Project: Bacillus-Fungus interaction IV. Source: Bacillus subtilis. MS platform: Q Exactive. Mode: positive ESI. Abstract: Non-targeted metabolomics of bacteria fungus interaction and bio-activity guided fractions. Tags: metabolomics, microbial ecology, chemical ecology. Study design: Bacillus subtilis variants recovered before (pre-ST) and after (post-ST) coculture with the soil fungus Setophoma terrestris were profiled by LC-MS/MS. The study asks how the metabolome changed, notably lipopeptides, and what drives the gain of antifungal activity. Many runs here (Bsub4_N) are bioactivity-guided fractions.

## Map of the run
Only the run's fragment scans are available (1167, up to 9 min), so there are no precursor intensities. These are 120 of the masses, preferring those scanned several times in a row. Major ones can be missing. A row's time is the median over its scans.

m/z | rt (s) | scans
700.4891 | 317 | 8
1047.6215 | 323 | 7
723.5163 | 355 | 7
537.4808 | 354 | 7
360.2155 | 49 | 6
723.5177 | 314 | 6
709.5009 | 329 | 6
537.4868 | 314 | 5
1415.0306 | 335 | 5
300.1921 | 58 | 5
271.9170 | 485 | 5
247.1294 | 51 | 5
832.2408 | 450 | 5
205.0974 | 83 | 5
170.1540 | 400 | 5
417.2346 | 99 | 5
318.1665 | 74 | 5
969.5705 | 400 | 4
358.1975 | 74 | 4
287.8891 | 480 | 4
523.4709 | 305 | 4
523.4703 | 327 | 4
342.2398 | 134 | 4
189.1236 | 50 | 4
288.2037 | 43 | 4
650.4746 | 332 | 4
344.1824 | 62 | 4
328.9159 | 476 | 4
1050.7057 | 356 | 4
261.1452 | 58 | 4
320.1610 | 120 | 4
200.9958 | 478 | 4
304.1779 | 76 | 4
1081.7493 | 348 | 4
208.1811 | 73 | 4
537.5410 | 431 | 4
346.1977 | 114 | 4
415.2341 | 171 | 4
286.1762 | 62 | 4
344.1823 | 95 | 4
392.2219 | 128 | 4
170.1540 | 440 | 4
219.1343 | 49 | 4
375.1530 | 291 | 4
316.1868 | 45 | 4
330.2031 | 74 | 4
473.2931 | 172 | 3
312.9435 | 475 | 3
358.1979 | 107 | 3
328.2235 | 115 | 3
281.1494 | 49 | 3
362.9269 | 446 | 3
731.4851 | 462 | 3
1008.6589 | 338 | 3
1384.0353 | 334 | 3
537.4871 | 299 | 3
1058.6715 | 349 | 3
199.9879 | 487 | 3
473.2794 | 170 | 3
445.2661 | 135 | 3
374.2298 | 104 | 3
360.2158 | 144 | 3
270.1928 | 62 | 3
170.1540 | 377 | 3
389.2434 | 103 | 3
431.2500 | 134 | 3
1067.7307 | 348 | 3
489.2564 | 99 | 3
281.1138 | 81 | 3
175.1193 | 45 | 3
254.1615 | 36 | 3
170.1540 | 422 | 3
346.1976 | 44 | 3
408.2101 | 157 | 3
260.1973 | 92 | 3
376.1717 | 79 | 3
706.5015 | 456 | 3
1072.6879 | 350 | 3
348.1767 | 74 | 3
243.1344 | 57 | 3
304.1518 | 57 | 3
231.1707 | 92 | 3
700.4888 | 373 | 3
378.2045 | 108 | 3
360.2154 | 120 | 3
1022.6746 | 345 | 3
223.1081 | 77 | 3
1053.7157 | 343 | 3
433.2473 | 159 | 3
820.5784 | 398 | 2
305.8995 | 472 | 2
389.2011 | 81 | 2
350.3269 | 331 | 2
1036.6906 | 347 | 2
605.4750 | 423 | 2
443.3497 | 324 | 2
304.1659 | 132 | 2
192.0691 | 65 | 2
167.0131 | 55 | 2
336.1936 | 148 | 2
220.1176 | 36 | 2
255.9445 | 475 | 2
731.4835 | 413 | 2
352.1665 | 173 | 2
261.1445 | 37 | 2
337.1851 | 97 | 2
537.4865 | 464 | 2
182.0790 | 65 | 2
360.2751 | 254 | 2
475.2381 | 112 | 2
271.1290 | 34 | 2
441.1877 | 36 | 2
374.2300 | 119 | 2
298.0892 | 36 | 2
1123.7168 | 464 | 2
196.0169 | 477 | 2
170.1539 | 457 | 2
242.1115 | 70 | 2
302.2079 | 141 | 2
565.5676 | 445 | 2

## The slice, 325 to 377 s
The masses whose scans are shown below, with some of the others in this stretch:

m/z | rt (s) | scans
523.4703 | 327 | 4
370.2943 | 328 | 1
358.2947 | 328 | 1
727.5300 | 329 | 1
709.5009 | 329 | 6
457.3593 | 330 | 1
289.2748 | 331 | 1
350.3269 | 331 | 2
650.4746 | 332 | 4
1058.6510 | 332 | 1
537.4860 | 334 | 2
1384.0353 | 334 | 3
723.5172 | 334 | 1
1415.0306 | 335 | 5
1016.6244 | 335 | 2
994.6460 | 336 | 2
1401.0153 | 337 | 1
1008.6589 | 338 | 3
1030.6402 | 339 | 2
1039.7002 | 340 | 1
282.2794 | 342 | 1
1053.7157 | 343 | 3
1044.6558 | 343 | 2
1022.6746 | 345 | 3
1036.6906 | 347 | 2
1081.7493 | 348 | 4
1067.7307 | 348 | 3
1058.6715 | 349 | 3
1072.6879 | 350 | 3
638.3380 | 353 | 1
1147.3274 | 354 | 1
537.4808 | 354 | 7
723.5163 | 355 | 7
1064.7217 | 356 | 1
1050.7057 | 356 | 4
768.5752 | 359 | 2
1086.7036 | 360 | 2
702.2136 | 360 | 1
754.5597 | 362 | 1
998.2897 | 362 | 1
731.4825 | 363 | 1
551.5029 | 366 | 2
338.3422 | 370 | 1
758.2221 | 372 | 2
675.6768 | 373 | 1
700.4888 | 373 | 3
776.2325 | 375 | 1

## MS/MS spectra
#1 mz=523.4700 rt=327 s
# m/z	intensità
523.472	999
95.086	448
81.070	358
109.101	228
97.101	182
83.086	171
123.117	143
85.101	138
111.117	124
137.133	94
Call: Tentative composition C33H63O4+.
Assigned peaks:
523.472: C33H63O4+ (precursor)
137.133: C10H17+
123.117: C9H15+
111.117: C8H15+
109.101: C8H13+
97.101: C7H13+
95.086: C7H11+
85.101: C6H13+
83.086: C6H11+
81.070: C6H9+

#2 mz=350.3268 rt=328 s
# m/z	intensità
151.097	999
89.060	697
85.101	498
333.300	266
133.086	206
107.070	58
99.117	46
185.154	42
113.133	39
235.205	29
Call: [M+NH4]+ of C19H40O4; a weak lead is 2-[2-(2-tridecoxyethoxy)ethoxy]ethanol, CCCCCCCCCCCCCOCCOCCOCCO or something close to it. Class: Organooxygen compounds.
Assigned peaks:
333.300: C19H41O4+ loss of NH3
185.154: C11H21O2+
151.097: C6H15O4+
107.070: C4H11O3+
99.117: C7H15+
85.101: C6H13+

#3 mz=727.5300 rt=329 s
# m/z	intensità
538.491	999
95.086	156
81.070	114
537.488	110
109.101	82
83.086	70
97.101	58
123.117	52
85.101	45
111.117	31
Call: Tentative composition C37H77NO10P+. What was isolated is the M+1 isotope of that ion.

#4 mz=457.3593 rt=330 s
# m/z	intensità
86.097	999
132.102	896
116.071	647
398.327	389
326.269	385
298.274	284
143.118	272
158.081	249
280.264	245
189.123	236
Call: Low-mass fragments fit 116.071 C5H10NO2+, 86.097 C5H12N+. Possible markers: 86.097 (leucine or isoleucine immonium). No confident formula. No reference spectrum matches.

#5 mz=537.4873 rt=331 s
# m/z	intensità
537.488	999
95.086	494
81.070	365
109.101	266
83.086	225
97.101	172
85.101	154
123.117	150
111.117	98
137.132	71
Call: Formula candidates: C34H65O4+ 0.84. Assuming C34H65O4+: fragment formulas: 137.132 C10H17+, 123.117 C9H15+, 111.117 C8H15+, 109.101 C8H13+, 97.101 C7H13+, 95.086 C7H11+, 85.101 C6H13+, 83.086 C6H11+, 81.070 C6H9+. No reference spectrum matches.

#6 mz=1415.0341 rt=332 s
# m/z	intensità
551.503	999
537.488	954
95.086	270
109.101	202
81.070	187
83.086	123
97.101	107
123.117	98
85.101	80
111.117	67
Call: Low-mass fragments fit 123.117 C9H15+, 111.117 C8H15+, 109.101 C8H13+, 97.101 C7H13+, 95.086 C7H11+, 85.101 C6H13+, 83.086 C6H11+, 81.070 C6H9+. No confident formula. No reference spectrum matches.

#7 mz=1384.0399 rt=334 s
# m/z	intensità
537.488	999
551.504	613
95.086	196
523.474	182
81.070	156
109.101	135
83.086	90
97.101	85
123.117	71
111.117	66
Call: Ion formula C74H149N2O16P2+; adduct and structure open. Another ion of the same compound would help confirm this. Much of the strong signal is not assigned to this ion.

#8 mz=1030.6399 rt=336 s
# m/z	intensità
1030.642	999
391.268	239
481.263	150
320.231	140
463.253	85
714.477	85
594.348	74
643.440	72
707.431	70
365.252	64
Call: Likely formula C51H89N7O13 ([M+Na]+, ion C51H89N7NaO13+).
Candidates for C51H89N7O13 [M+Na]+, with the chance of each:
Surfactin A, CC(C)CCCCCCCC1CC(=O)NC(CCC(=O)O)C(=O)NC(CC(C)C)C(=O)NC(CC(C)C)C(=O)NC(C(C)C)C(=O)NC(CC(=O)O)C(=O)NC(CC(C)C)C(=O)NC(CC(C)C)C(=O)O1 0.17
CCC(C)C1NC(=O)C(CC(C)C)NC(=O)C(CC(=O)O)NC(=O)C(C(C)C)NC(=O)C(CC(C)C)NC(=O)C(CC(C)C)NC(=O)C(CCC(=O)O)NC(=O)CC(CCCCCCCC(C)C)OC1=O 0.08
CCC(C)CCCCCCC1CC(=O)NC(CCC(=O)O)C(=O)NC(CC(C)C)C(=O)NC(CC(C)C)C(=O)NC(C(C)C)C(=O)NC(CC(=O)O)C(=O)NC(CC(C)C)C(=O)NC(CC(C)C)C(=O)O1 0.08
CCC(C)CCCCCCC1CC(=O)NC(CCC(=O)O)C(=O)NC(CC(C)C)C(=O)NC(CC(C)C)C(=O)NC(C(C)C)C(=O)NC(CC(=O)O)C(=O)NC(CC(C)C)C(=O)NC(C(C)CC)C(=O)O1 0.06
Gageostatin C, CCC(C)CC(C)CCCC=CC(=O)NC(CCC(=O)O)C(=O)NC(CC(C)C)C(=O)NC(CC(C)C)C(=O)NC(C(=O)NC(CC(=O)O)C(=O)NC(CC(C)C)C(=O)NC(CC(C)C)C(=O)O)C(C)C 0.03
something else 0.58

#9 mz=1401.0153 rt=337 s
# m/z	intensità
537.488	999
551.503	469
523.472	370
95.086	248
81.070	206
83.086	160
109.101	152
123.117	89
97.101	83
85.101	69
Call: Low-mass fragments fit 123.117 C9H15+, 109.101 C8H13+, 97.101 C7H13+, 95.086 C7H11+, 85.101 C6H13+, 83.086 C6H11+, 81.070 C6H9+. No confident formula. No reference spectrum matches.

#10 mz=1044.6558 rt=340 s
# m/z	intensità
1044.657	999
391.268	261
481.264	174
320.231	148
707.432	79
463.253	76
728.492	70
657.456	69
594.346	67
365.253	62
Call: Putatively Surfactin B (C52H91N7O13, [M+Na]+): CC(C)CCCCCCCCC1CC(=O)NC(CCC(=O)O)C(=O)NC(CC(C)C)C(=O)NC(CC(C)C)C(=O)NC(C(C)C)C(=O)NC(CC(=O)O)C(=O)NC(CC(C)C)C(=O)NC(CC(C)C)C(=O)O1 Chain, branch and double-bond positions are not determined. Class: Peptidomimetics.

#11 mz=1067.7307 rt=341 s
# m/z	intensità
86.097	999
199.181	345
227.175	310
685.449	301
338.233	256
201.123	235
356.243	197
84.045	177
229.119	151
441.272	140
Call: [M+NH4]+ of C54H95N7O13: Surfactin D, CC(C)CCCCCCCCCCC1CC(=O)NC(CCC(=O)O)C(=O)NC(CC(C)C)C(=O)NC(CC(C)C)C(=O)NC(C(C)C)C(=O)NC(CC(=O)O)C(=O)NC(CC(C)C)C(=O)NC(CC(C)C)C(=O)O1, or an isomer much like it. Class: Peptidomimetics.
Assigned peaks:
227.175: C12H23N2O2+
201.123: C9H17N2O3+
199.181: C11H23N2O+
86.097: C5H12N+
84.045: C4H6NO+

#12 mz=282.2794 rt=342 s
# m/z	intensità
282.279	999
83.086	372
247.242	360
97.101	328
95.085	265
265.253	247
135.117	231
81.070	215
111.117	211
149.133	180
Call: A weak lead: FA 18:1 amide, C18H35NO, [M+H]+.
Assigned peaks:
282.279: C18H36NO+ (precursor)
265.253: C18H33O+ loss of NH3
247.242: C18H31+ loss of H2O + NH3
149.133: C11H17+
135.117: C10H15+
111.117: C8H15+
97.101: C7H13+
95.085: C7H11+
83.086: C6H11+
81.070: C6H9+

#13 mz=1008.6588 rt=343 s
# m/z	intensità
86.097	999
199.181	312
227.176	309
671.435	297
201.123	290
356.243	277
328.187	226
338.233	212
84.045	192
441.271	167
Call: Elutes with scan 8, and the two masses fit one molecule, C51H89N7O13, as [M+Na]+ there and [M+H]+ here. The ion is then C51H90N7O13+.
Assigned peaks:
227.176: C12H23N2O2+
201.123: C9H17N2O3+
199.181: C11H23N2O+
86.097: C5H12N+
84.045: C4H6NO+
Candidates for C51H89N7O13 [M+H]+, with the chance of each:
CC(C)CCCCCCCCC1CC(=O)NC(CCC(=O)O)C(=O)NC(CC(C)C)C(=O)NC(CC(C)C)C(=O)NC(C(C)C)C(=O)NC(CC(=O)O)C(=O)NC(CC(C)C)C(=O)NC(C(C)C)C(=O)O1 0.27
CCCCCCCCCCCC1CC(=O)NC(CCC(=O)O)C(=O)NC(CC(C)C)C(=O)NC(CC(C)C)C(=O)NC(C(C)C)C(=O)NC(CC(=O)O)C(=O)NC(CC(C)C)C(=O)NC(C(C)C)C(=O)O1 (in silico) 0.05
CCC(C)CCCCCCCC1CC(=O)NC(CCC(=O)O)C(=O)NC(CC(C)C)C(=O)NC(CC(C)C)C(=O)NC(C(C)C)C(=O)NC(CC(=O)O)C(=O)NC(CC(C)C)C(=O)NC(C(C)C)C(=O)O1 0.04
something else 0.64

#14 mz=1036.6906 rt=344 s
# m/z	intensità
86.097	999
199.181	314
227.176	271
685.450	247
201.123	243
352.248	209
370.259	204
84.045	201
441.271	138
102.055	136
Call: Likely formula C53H93N7O13 ([M+H]+, ion C53H94N7O13+). Class: Peptidomimetics.
Assigned peaks:
227.176: C12H23N2O2+
201.123: C9H17N2O3+
199.181: C11H23N2O+
102.055: C4H8NO2+
86.097: C5H12N+
84.045: C4H6NO+

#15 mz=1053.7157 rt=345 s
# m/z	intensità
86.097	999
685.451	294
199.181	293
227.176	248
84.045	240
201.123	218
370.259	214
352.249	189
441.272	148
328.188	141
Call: Comes out with scan 14, and together they fit one molecule, C53H93N7O13, as [M+H]+ there and [M+NH4]+ here. [M+NH4]+ of C53H93N7O13; a weak lead is CCCCCCCCCCCCC1CC(=O)NC(CCC(=O)O)C(=O)NC(CC(C)C)C(=O)NC(CC(C)C)C(=O)NC(C(C)C)C(=O)NC(CC(=O)O)C(=O)NC(CC(C)C)C(=O)NC(CC(C)C)C(=O)O1 or something close to it. Class: Peptidomimetics.
Assigned peaks:
227.176: C12H23N2O2+
201.123: C9H17N2O3+
199.181: C11H23N2O+
86.097: C5H12N+
84.045: C4H6NO+
Candidates for C53H93N7O13 [M+NH4]+, with the chance of each:
CCCCCCCCCCCCC1CC(=O)NC(CCC(=O)O)C(=O)NC(CC(C)C)C(=O)NC(CC(C)C)C(=O)NC(C(C)C)C(=O)NC(CC(=O)O)C(=O)NC(CC(C)C)C(=O)NC(CC(C)C)C(=O)O1 0.06
Surfactin C, CC(C)CCCCCCCCCC1CC(O)=NC(CCC(=O)O)C(O)=NC(CC(C)C)C(O)=NC(CC(C)C)C(O)=NC(C(C)C)C(O)=NC(CC(=O)O)C(O)=NC(CC(C)C)C(O)=NC(CC(C)C)C(=O)O1 0.06
something else 0.88

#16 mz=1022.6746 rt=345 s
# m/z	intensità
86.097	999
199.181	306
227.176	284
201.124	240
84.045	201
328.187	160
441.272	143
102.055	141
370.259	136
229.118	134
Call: Elutes with scan 10, and the two masses fit one molecule, C52H91N7O13, as [M+Na]+ there and [M+H]+ here. The ion is then C52H92N7O13+.
Assigned peaks:
229.118: C10H17N2O4+
227.176: C12H23N2O2+
201.124: C9H17N2O3+
199.181: C11H23N2O+
102.055: C4H8NO2+
86.097: C5H12N+
84.045: C4H6NO+

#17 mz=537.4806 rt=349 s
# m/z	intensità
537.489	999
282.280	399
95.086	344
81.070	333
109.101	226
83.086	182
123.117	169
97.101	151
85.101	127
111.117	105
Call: Tentative composition C34H63O4+. What was isolated is the M+2 isotope of that ion.

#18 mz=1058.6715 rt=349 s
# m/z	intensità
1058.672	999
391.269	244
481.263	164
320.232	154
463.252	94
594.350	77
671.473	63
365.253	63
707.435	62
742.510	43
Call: Elutes with scan 14, and the two masses fit one molecule, C53H93N7O13, as [M+H]+ there and [M+Na]+ here. That would make the ion C53H93N7NaO13+.
Assigned peaks:
1058.672: C53H93N7NaO13+ (precursor)
320.232: C16H31N3NaO2+

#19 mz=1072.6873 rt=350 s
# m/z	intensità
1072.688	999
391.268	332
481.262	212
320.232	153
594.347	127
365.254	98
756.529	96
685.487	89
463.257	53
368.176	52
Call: Comes out with scan 11, and together they fit one molecule, C54H95N7O13, as [M+NH4]+ there and [M+Na]+ here. [M+Na]+ of C54H95N7O13; probably Surfactin D, CC(C)CCCCCCCCCCC1CC(=O)NC(CCC(=O)O)C(=O)NC(CC(C)C)C(=O)NC(CC(C)C)C(=O)NC(C(C)C)C(=O)NC(CC(=O)O)C(=O)NC(CC(C)C)C(=O)NC(CC(C)C)C(=O)O1 or a near isomer. Class: Peptidomimetics.
Assigned peaks:
1072.688: C54H95N7NaO13+ (precursor)
320.232: C16H31N3NaO2+
Candidates for C54H95N7O13 [M+Na]+, with the chance of each:
Surfactin D, CC(C)CCCCCCCCCCC1CC(=O)NC(CCC(=O)O)C(=O)NC(CC(C)C)C(=O)NC(CC(C)C)C(=O)NC(C(C)C)C(=O)NC(CC(=O)O)C(=O)NC(CC(C)C)C(=O)NC(CC(C)C)C(=O)O1 0.33
CCC(C)CCCCCCCCC1CC(=O)NC(CCC(=O)OC)C(=O)NC(CC(C)C)C(=O)NC(CC(C)C)C(=O)NC(C(C)C)C(=O)NC(CC(=O)O)C(=O)NC(CC(C)C)C(=O)NC(CC(C)C)C(=O)O1 0.09
CCCC1NC(=O)C(CCC(=O)O)NC(=O)CC(CCCCCCCCCCCC(C)C)OC(=O)C(C(C)C)NC(=O)C(CC(C)C)NC(=O)C(CC(=O)O)NC(=O)C(CC(C)C)NC(=O)C(CC(C)C)NC1=O 0.07
CCC(C)C1NC(=O)C(CC(C)C)NC(=O)C(CC(=O)O)NC(=O)C(C(C)C)NC(=O)C(CC(C)C)NC(=O)C(CC(C)C)NC(=O)C(CCC(=O)O)NC(=O)CC(CCCCCCCCCCC(C)C)OC1=O (in silico) 0.04
CCC(C)CCCCCCCCC1CC(=O)NC(CCC(=O)OC)C(=O)NC(CC(C)C)C(=O)NC(CC(C)C)C(=O)NC(C(C)C)C(=O)NC(CC(=O)O)C(=O)NC(CC(C)C)C(=O)NC(C(C)CC)C(=O)O1 0.04
something else 0.43

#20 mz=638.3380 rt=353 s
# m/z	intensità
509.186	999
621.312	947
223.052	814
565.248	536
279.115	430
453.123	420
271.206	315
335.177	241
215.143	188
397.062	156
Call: Tentative composition C33H54NO7P2+.
Assigned peaks:
621.312: C33H51O7P2+ loss of NH3
565.248: C29H43O7P2+ loss of C4H11N
509.186: C25H35O7P2+
453.123: C21H27O7P2+
397.062: C17H19O7P2+
335.177: C19H28O3P+
279.115: C15H20O3P+
271.206: C19H27O+
223.052: C11H12O3P+
215.143: C15H19O+
Candidates for C33H50O7P2 [M+NH4]+, with the chance of each:
CC(C)(C)c1ccc(OP2OCC3(CO2)COP(=O)(Oc2ccc(C(C)(C)C)cc2C(C)(C)C)OC3)c(C(C)(C)C)c1 0.39
something else 0.61

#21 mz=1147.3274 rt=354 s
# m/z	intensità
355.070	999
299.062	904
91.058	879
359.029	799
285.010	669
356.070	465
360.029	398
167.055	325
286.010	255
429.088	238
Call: Reads as siloxane background ion.

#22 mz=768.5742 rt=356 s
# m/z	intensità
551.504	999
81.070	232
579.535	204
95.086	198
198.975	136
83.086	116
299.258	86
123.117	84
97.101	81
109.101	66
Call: Low-mass fragments fit 123.117 C9H15+, 109.101 C8H13+, 97.101 C7H13+, 95.086 C7H11+, 83.086 C6H11+, 81.070 C6H9+. No confident formula. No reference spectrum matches.

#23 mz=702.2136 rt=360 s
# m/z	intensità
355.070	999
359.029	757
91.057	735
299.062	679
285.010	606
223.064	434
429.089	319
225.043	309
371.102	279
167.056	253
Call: Reads as siloxane background ion.

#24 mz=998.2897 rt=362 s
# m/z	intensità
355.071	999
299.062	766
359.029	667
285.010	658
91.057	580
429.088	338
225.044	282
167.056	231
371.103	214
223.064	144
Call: Reads as siloxane background ion.

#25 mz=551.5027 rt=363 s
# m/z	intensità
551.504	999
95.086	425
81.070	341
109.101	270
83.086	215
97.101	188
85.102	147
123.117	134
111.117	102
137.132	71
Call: Tentative composition C35H67O4+. Class: Glycerolipids.
Assigned peaks:
551.504: C35H67O4+ (precursor)
137.132: C10H17+
123.117: C9H15+
111.117: C8H15+
109.101: C8H13+
97.101: C7H13+
95.086: C7H11+
85.102: C6H13+
83.086: C6H11+
81.070: C6H9+

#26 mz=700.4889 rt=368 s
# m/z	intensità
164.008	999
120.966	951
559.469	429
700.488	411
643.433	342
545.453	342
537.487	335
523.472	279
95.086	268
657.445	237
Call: Likely formula C36H72NO8P ([M+Na]+, ion C36H72NNaO8P+). Class: Glycerophospholipids.
Assigned peaks:
700.488: C36H72NNaO8P+ (precursor)
657.445: C34H67NaO8P+ loss of C2H5N
643.433: C33H65NaO8P+ loss of C3H7N
559.469: C34H64NaO4+
545.453: C33H62NaO4+
164.008: C2H8NNaO4P+
95.086: C7H11+

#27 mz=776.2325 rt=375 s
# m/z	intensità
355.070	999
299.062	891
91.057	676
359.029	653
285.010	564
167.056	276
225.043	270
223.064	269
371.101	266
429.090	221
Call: Reads as siloxane background ion.

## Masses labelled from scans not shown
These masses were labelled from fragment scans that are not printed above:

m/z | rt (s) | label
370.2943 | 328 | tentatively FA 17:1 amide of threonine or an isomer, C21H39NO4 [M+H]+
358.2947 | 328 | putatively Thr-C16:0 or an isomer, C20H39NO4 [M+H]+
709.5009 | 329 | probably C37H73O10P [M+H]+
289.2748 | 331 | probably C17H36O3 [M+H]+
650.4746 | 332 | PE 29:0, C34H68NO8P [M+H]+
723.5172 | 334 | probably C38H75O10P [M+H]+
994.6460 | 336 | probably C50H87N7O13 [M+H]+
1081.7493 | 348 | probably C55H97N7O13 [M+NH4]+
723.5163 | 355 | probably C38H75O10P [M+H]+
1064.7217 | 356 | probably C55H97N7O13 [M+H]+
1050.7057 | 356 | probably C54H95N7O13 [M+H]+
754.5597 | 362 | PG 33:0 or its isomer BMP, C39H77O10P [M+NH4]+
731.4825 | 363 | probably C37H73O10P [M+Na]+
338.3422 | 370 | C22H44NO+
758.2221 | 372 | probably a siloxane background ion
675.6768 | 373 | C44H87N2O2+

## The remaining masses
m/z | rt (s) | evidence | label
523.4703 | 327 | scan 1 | tentatively C33H63O4+
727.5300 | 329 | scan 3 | perhaps an isotope peak of C37H77NO10P+
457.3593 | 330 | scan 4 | unlabelled
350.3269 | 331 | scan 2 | tentatively 2-[2-(2-tridecoxyethoxy)ethoxy]ethanol or an isomer, C19H40O4 [M+NH4]+, usually a lab contaminant
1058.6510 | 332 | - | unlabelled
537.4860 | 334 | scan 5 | unlabelled
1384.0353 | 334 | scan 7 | probably C74H149N2O16P2+ (the spectrum may be mixed)
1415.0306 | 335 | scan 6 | unlabelled
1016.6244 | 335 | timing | probably [M+Na]+ of the molecule that gives 994.6460 (C50H87N7O13)
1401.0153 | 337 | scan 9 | unlabelled
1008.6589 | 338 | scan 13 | probably C51H89N7O13 [M+H]+
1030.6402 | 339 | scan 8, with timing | probably [M+Na]+ of the molecule that gives 1008.6589 (C51H89N7O13)
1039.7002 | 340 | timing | probably [M+NH4]+ of the molecule that gives 1044.6558 (putatively Surfactin B or an isomer)
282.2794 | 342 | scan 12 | tentatively FA 18:1 amide, C18H35NO [M+H]+, usually a lab contaminant
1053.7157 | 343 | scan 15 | tentatively CCCCCCCCCCCCC1CC(=O)NC(CCC(=O)O)C(=O)NC(CC(C)C)C(=O)NC(CC(C)C)C(=O)NC(C(C)C)C(=O)NC(CC(=O)O)C(=O)NC(CC(C)C)C(=O)NC(CC(C)C)C(=O)O1 or an isomer, C53H93N7O13 [M+NH4]+
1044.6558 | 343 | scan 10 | putatively Surfactin B or an isomer, C52H91N7O13 [M+Na]+
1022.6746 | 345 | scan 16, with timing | probably [M+H]+ of the molecule that gives 1044.6558 (putatively Surfactin B or an isomer)
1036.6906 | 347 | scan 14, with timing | probably [M+H]+ of the molecule that gives 1053.7157 (C53H93N7O13)
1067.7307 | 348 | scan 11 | Surfactin D or an isomer, C54H95N7O13 [M+NH4]+
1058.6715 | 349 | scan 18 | probably C53H93N7O13 [M+Na]+
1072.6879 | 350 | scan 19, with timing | probably [M+Na]+ of the molecule that gives 1067.7307 (Surfactin D or an isomer)
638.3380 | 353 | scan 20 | tentatively C33H54NO7P2+
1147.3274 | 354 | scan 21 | probably a siloxane background ion
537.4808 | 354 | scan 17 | perhaps an isotope peak of C34H63O4+
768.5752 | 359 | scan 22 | unlabelled
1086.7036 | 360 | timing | probably [M+Na]+ of the molecule that gives 1064.7217 (C55H97N7O13)
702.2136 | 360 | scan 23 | probably a siloxane background ion
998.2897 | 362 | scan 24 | probably a siloxane background ion
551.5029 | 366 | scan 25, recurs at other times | tentatively C35H67O4+ (perhaps background, or a peak's tail)
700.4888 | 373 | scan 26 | probably C36H72NO8P [M+Na]+
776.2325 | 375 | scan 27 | probably a siloxane background ion

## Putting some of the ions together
- At 336 s, 2 masses probably come from one molecule, C50H87N7O13: 994.6460 [M+H]+ and 1016.6244 [M+Na]+.
- At 338 s, 2 masses probably come from one molecule, C51H89N7O13: 1008.6589 [M+H]+ and 1030.6402 [M+Na]+.
- At 343 s, 2 masses probably come from one molecule, tentatively CCCCCCCCCCCCC1CC(=O)NC(CCC(=O)O)C(=O)NC(CC(C)C)C(=O)NC(CC(C)C)C(=O)NC(C(C)C)C(=O)NC(CC(=O)O)C(=O)NC(CC(C)C)C(=O)NC(CC(C)C)C(=O)O1 or an isomer (C53H93N7O13): 1053.7157 [M+NH4]+ and 1036.6906 [M+H]+.
- At 343 s, 3 masses probably come from one molecule, putatively Surfactin B or an isomer (C52H91N7O13): 1044.6558 [M+Na]+, 1022.6746 [M+H]+ and 1039.7002 [M+NH4]+.
- At 348 s, 2 masses probably come from one molecule, Surfactin D or an isomer (C54H95N7O13): 1067.7307 [M+NH4]+ and 1072.6879 [M+Na]+.
- At 356 s, 2 masses probably come from one molecule, C55H97N7O13: 1064.7217 [M+H]+ and 1086.7036 [M+Na]+.